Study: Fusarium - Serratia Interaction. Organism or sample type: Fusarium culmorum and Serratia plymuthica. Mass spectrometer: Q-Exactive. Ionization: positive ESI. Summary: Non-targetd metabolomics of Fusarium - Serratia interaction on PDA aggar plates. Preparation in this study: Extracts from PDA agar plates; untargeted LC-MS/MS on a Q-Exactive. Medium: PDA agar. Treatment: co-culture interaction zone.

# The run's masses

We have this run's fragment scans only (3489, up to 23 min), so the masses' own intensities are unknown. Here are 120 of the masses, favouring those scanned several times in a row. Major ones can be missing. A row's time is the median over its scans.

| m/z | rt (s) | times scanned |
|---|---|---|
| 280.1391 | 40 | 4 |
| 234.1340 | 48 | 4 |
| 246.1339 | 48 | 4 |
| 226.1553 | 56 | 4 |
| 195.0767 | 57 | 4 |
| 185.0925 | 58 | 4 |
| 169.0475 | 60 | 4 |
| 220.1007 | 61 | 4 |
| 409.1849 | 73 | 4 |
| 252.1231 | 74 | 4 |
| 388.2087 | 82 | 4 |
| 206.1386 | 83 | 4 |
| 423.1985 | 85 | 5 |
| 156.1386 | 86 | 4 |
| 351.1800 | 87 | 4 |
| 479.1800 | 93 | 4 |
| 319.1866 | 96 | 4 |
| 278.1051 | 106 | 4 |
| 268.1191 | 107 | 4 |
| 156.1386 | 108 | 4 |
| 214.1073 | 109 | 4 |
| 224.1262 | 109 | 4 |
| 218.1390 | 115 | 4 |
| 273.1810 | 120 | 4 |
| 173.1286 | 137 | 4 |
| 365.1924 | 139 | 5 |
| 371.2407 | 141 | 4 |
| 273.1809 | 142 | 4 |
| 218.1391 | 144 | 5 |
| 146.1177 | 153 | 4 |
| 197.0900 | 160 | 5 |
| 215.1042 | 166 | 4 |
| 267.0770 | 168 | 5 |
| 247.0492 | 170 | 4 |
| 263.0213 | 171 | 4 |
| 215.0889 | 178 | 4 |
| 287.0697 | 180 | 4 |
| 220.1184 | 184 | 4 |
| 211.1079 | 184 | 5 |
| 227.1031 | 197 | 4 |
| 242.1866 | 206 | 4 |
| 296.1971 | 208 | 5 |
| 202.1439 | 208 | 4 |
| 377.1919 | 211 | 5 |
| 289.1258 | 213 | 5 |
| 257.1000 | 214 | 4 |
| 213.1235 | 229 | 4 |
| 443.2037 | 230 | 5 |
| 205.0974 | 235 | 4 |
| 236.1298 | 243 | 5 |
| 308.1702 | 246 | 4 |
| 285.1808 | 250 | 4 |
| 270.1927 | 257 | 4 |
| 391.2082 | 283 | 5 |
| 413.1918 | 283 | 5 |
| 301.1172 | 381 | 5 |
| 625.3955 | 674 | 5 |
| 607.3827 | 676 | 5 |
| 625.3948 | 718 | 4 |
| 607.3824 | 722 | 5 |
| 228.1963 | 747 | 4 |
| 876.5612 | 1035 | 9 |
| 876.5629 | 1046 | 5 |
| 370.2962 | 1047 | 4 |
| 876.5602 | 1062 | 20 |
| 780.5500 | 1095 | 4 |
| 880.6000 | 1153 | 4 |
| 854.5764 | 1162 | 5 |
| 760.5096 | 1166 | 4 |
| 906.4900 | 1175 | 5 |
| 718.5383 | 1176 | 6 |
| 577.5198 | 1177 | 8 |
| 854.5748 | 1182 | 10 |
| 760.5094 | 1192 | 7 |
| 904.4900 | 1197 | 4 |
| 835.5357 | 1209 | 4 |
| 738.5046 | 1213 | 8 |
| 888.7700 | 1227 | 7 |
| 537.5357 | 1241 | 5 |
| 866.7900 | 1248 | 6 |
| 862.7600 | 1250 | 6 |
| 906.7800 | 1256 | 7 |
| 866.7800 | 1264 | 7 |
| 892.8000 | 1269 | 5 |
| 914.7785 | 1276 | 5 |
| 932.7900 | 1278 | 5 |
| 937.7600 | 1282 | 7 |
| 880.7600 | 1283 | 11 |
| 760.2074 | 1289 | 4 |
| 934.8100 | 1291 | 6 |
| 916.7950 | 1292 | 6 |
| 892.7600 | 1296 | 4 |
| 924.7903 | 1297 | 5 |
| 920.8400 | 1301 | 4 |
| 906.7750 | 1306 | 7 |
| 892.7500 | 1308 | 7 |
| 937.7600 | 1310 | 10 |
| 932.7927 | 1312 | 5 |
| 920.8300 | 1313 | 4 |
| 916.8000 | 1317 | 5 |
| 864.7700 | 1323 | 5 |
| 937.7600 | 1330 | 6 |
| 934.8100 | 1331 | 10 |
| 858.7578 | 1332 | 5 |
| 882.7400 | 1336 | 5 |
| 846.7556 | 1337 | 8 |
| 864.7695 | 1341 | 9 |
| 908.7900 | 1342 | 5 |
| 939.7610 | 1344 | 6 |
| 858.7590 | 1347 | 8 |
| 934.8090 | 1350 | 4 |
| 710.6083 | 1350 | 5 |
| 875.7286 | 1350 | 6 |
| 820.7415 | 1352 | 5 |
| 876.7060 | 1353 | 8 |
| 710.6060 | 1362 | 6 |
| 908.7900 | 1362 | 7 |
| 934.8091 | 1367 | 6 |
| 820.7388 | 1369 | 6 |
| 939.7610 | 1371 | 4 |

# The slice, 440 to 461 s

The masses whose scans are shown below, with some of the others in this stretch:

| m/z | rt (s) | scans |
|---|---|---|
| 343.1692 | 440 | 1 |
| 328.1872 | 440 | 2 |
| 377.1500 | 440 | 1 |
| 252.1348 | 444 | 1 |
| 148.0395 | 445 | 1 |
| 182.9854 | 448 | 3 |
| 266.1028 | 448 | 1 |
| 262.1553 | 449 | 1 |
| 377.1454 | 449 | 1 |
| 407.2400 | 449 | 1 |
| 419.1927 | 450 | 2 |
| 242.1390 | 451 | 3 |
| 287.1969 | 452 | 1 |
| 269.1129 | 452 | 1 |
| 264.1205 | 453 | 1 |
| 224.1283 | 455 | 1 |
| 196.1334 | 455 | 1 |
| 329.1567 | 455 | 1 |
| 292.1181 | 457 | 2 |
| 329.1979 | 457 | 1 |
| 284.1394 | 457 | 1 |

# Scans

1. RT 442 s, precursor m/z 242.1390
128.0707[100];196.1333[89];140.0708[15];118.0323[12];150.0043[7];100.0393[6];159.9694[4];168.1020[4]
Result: C12H20NO4+; most likely C12H19NO4 as [M+H]+. No structure assigned.
Fragment ions: 196.1333 = C11H18NO2+; 140.0708 = C7H10NO2+; 128.0707 = C6H10NO2+; 100.0393 = C4H6NO2+
Possible structures for C12H19NO4 [M+H]+ (probability): 2-(3-ethyl-4-hydroxy-5-oxo-2H-pyrrol-1-yl)hexanoic acid, CCCCC(C(=O)O)N1CC(CC)=C(O)C1=O, p=0.05; 4-methyl-2-(4-methyl-2,6-dioxopiperidin-1-yl)pentanoic acid, CC(C)CC(C(=O)O)N1C(=O)CC(C)CC1=O, p=0.05; 2-(2,7-dioxoazepan-1-yl)-3-methylpentanoic acid, CCC(C)C(C(=O)O)N1C(=O)CCCCC1=O, p=0.04; CC(=O)C1CCC(=O)N1C(CC(C)C)C(=O)O (in silico), p=0.04; something else, p=0.82

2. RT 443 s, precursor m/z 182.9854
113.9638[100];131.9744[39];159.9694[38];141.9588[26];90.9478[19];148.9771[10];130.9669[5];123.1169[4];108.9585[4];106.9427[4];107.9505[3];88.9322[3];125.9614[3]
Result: Likely inorganic or metal-containing ion.

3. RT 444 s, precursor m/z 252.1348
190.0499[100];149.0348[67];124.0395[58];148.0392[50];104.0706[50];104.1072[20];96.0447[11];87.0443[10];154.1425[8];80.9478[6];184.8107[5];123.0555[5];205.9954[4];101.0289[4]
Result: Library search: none. Formula candidates: C12H18N3O3+, score 0.59. If right, neutral C12H17N3O3, [M+H]+. Assuming C12H18N3O3+: fragments: 149.0348 C7H5N2O2+, 148.0392 C8H6NO2+, 124.0395 C6H6NO2+, 123.0555 C6H7N2O+, 104.1072 C5H14NO+, 104.0706 C4H10NO2+, 96.0447 C5H6NO+, 87.0443 C4H7O2+.

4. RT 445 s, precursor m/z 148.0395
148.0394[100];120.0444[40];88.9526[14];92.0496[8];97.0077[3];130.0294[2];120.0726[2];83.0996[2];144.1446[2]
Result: C8H6NO2+; most likely C8H5NO2 as [M+H]+. No structure assigned.
Fragment ions: 148.0394 = C8H6NO2+ precursor; 120.0444 = C7H6NO+; 92.0496 = C6H6N+
Possible structures for C8H5NO2 [M+H]+ (probability): Isatin, O=C1C(O)=Nc2ccccc21, p=0.38; something else, p=0.62

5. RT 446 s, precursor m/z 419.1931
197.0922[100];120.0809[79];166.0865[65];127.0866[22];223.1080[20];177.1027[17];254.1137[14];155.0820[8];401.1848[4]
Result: C20H27N4O6+; most likely C20H26N4O6 as [M+H]+. No structure assigned.
Fragment ions: 254.1137 = C11H16N3O4+; 223.1080 = C11H15N2O3+; 197.0922 = C9H13N2O3+; 177.1027 = C10H13N2O+; 166.0865 = C9H12NO2+; 155.0820 = C7H11N2O2+; 127.0866 = C6H11N2O+; 120.0809 = C8H10N+

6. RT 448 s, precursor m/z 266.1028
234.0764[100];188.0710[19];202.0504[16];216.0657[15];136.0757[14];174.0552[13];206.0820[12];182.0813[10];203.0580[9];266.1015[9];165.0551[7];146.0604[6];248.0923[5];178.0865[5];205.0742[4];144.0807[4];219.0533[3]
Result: C13H16NO5+; most likely C13H15NO5 as [M+H]+. No structure assigned.
Fragment ions: 266.1015 = C13H16NO5+ precursor; 248.0923 = C13H14NO4+; 234.0764 = C12H12NO4+; 216.0657 = C12H10NO3+; 206.0820 = C11H12NO3+; 202.0504 = C11H8NO3+; 188.0710 = C11H10NO2+; 182.0813 = C9H12NO3+; 178.0865 = C10H12NO2+; 174.0552 = C10H8NO2+; 165.0551 = C9H9O3+; 146.0604 = C9H8NO+; 136.0757 = C8H10NO+

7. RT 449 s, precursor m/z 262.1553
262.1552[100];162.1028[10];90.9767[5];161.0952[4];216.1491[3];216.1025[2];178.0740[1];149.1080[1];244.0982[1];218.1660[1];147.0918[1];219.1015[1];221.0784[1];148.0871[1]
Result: Best ion formula, uncertain: C14H20N3O2+.
Fragment ions: 262.1552 = C14H20N3O2+ precursor; 218.1660 = C13H20N3+; 216.1491 = C13H18N3+; 216.1025 = C13H14NO2+; 162.1028 = C9H12N3+; 149.1080 = C9H13N2+; 148.0871 = C8H10N3+; 147.0918 = C9H11N2+
Possible structures for C14H19N3O2 [M+H]+ (probability): 5-(2-amino-5,6-dimethyl-1H-benzimidazol-1-yl)pentanoic acid, Cc1cc2nc(N)n(CCCCC(=O)O)c2cc1C, p=0.28; something else, p=0.72

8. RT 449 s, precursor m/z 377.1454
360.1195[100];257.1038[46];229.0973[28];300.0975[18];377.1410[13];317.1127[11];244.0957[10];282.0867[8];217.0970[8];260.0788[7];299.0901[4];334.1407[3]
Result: Likely Riboflavin, Cc1cc2nc3c(=O)[nH]c(=O)nc-3n(CC(O)C(O)C(O)CO)c2cc1C (C17H20N4O6, [M+H]+).
Fragment ions: 360.1195 = C17H18N3O6+; 317.1127 = C16H17N2O5+; 300.0975 = C15H14N3O4+; 282.0867 = C15H12N3O3+; 229.0973 = C13H13N2O2+; 217.0970 = C12H13N2O2+
Possible structures for C17H20N4O6 [M+H]+ (probability): Riboflavin, Cc1cc2nc3c(=O)[nH]c(=O)nc-3n(CC(O)C(O)C(O)CO)c2cc1C, p=0.83; something else, p=0.17

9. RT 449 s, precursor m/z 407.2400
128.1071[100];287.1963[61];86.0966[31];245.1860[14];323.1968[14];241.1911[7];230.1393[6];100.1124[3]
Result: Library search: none. Formula candidates: C18H35N2O8+, score 0.24. Mass differences fit C6H10O5 to 245.1860. Low-mass fragments fit 86.0966 C5H12N+. Possible markers: 86.0966 (leucine or isoleucine immonium).

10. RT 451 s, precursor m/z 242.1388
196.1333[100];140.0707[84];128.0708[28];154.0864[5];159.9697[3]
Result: C12H20NO4+; most likely C12H19NO4 as [M+H]+. No structure assigned.
Fragment ions: 196.1333 = C11H18NO2+; 154.0864 = C8H12NO2+; 140.0707 = C7H10NO2+; 128.0708 = C6H10NO2+
Possible structures for C12H19NO4 [M+H]+ (probability): 2-(3-ethyl-4-hydroxy-5-oxo-2H-pyrrol-1-yl)hexanoic acid, CCCCC(C(=O)O)N1CC(CC)=C(O)C1=O, p=0.05; 4-methyl-2-(4-methyl-2,6-dioxopiperidin-1-yl)pentanoic acid, CC(C)CC(C(=O)O)N1C(=O)CC(C)CC1=O, p=0.05; 2-(2,7-dioxoazepan-1-yl)-3-methylpentanoic acid, CCC(C)C(C(=O)O)N1C(=O)CCCCC1=O, p=0.04; CC(=O)C1CCC(=O)N1C(CC(C)C)C(=O)O (in silico), p=0.04; something else, p=0.82

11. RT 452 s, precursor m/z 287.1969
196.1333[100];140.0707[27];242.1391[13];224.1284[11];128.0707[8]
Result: The ion is C14H27N2O4+.
Fragment ions: 242.1391 = C12H20NO4+; 224.1284 = C12H18NO3+; 196.1333 = C11H18NO2+; 140.0707 = C7H10NO2+; 128.0707 = C6H10NO2+

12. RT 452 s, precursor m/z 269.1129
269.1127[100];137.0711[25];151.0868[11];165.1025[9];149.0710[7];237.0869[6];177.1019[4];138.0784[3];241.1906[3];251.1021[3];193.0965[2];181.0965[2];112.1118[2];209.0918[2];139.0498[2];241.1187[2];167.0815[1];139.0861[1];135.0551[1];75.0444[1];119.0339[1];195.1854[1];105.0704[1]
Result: C12H17N2O5+; most likely C12H16N2O5 as [M+H]+. No structure assigned. This scan alone may not settle the call.
Fragment ions: 269.1127 = C12H17N2O5+ precursor; 251.1021 = C12H15N2O4+; 241.1187 = C11H17N2O4+; 237.0869 = C11H13N2O4+; 209.0918 = C10H13N2O3+; 193.0965 = C10H13N2O2+; 181.0965 = C9H13N2O2+; 177.1019 = C10H13N2O+; 167.0815 = C8H11N2O2+; 165.1025 = C9H13N2O+; 151.0868 = C8H11N2O+; 149.0710 = C8H9N2O+; 139.0861 = C7H11N2O+; 139.0498 = C6H7N2O2+; 138.0784 = C7H10N2O+•; 137.0711 = C7H9N2O+; 135.0551 = C7H7N2O+; 119.0339 = C4H7O4+; 112.1118 = C7H14N+; 75.0444 = C3H7O2+

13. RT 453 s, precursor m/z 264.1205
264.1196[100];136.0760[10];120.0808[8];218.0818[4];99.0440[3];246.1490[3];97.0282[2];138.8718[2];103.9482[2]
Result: Elutes with scan 1, and the two masses fit one molecule, C12H19NO4, as [M+H]+ there and [M+Na]+ here. That would make the ion C12H19NNaO4+.
Fragment ions: 264.1196 = C12H19NNaO4+ precursor; 136.0760 = C8H10NO+; 120.0808 = C8H10N+; 99.0440 = C5H7O2+; 97.0282 = C5H5O2+

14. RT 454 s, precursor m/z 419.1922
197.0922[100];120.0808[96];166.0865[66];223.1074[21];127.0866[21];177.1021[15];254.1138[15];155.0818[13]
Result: C20H27N4O6+; most likely C20H26N4O6 as [M+H]+. No structure assigned.
Fragment ions: 254.1138 = C11H16N3O4+; 223.1074 = C11H15N2O3+; 197.0922 = C9H13N2O3+; 177.1021 = C10H13N2O+; 166.0865 = C9H12NO2+; 155.0818 = C7H11N2O2+; 127.0866 = C6H11N2O+; 120.0808 = C8H10N+

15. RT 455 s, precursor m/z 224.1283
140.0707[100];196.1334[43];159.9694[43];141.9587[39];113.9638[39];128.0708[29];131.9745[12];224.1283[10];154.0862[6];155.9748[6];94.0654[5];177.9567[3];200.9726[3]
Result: Best ion formula, uncertain: C12H18NO3+.
Fragment ions: 224.1283 = C12H18NO3+ precursor; 196.1334 = C11H18NO2+; 154.0862 = C8H12NO2+; 140.0707 = C7H10NO2+; 128.0708 = C6H10NO2+; 94.0654 = C6H8N+

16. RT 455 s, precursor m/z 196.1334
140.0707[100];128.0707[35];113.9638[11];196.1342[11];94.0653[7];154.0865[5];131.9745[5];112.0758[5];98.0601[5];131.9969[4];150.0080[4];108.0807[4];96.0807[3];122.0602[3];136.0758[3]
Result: The ion is C11H18NO2+.
Fragment ions: 196.1342 = C11H18NO2+ precursor; 154.0865 = C8H12NO2+; 140.0707 = C7H10NO2+; 128.0707 = C6H10NO2+; 112.0758 = C6H10NO+; 98.0601 = C5H8NO+; 94.0653 = C6H8N+

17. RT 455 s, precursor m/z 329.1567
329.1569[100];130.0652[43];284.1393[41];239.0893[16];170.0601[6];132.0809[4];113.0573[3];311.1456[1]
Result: Best ion formula, uncertain: C14H26NaO7+. This scan alone may not settle the call.

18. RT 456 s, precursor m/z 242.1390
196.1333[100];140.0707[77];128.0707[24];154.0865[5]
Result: C12H20NO4+; most likely C12H19NO4 as [M+H]+. No structure assigned.
Fragment ions: 196.1333 = C11H18NO2+; 154.0865 = C8H12NO2+; 140.0707 = C7H10NO2+; 128.0707 = C6H10NO2+
Possible structures for C12H19NO4 [M+H]+ (probability): 2-(3-ethyl-4-hydroxy-5-oxo-2H-pyrrol-1-yl)hexanoic acid, CCCCC(C(=O)O)N1CC(CC)=C(O)C1=O, p=0.05; 4-methyl-2-(4-methyl-2,6-dioxopiperidin-1-yl)pentanoic acid, CC(C)CC(C(=O)O)N1C(=O)CC(C)CC1=O, p=0.05; 2-(2,7-dioxoazepan-1-yl)-3-methylpentanoic acid, CCC(C)C(C(=O)O)N1C(=O)CCCCC1=O, p=0.04; CC(=O)C1CCC(=O)N1C(CC(C)C)C(=O)O (in silico), p=0.04; something else, p=0.82

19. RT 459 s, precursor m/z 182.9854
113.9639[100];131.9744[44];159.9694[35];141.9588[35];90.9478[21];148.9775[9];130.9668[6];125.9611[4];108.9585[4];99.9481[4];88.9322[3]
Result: Likely inorganic or metal-containing ion.

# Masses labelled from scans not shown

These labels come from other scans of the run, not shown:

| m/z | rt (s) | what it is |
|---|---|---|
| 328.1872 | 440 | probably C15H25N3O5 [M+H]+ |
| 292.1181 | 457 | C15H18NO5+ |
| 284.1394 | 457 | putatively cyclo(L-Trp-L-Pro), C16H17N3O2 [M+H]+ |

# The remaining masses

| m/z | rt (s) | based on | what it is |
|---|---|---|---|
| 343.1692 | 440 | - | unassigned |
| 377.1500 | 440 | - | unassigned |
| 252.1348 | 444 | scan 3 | unassigned |
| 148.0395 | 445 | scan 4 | probably C8H5NO2 [M+H]+ |
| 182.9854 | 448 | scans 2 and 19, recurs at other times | probably an inorganic or metal-containing ion (perhaps background, or a peak's tail) |
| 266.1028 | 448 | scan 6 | probably C13H15NO5 [M+H]+ |
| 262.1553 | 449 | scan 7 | tentatively C14H20N3O2+ |
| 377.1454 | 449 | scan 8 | likely Riboflavin, C17H20N4O6 [M+H]+ |
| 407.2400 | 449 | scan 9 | unassigned |
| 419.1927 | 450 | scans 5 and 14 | probably C20H26N4O6 [M+H]+ |
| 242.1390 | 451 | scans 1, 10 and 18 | probably C12H19NO4 [M+H]+ |
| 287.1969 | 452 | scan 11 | C14H27N2O4+ |
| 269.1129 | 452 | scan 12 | probably C12H16N2O5 [M+H]+ |
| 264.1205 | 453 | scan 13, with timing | probably [M+Na]+ of the molecule that gives 242.1390 (C12H19NO4) |
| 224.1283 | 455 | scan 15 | tentatively C12H18NO3+ |
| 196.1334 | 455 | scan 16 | C11H18NO2+ |
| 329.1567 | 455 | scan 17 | tentatively C14H26NaO7+ |
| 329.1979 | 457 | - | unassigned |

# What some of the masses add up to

- At 451 s, 2 masses probably come from one molecule, C12H19NO4: 242.1390 [M+H]+ and 264.1205 [M+Na]+.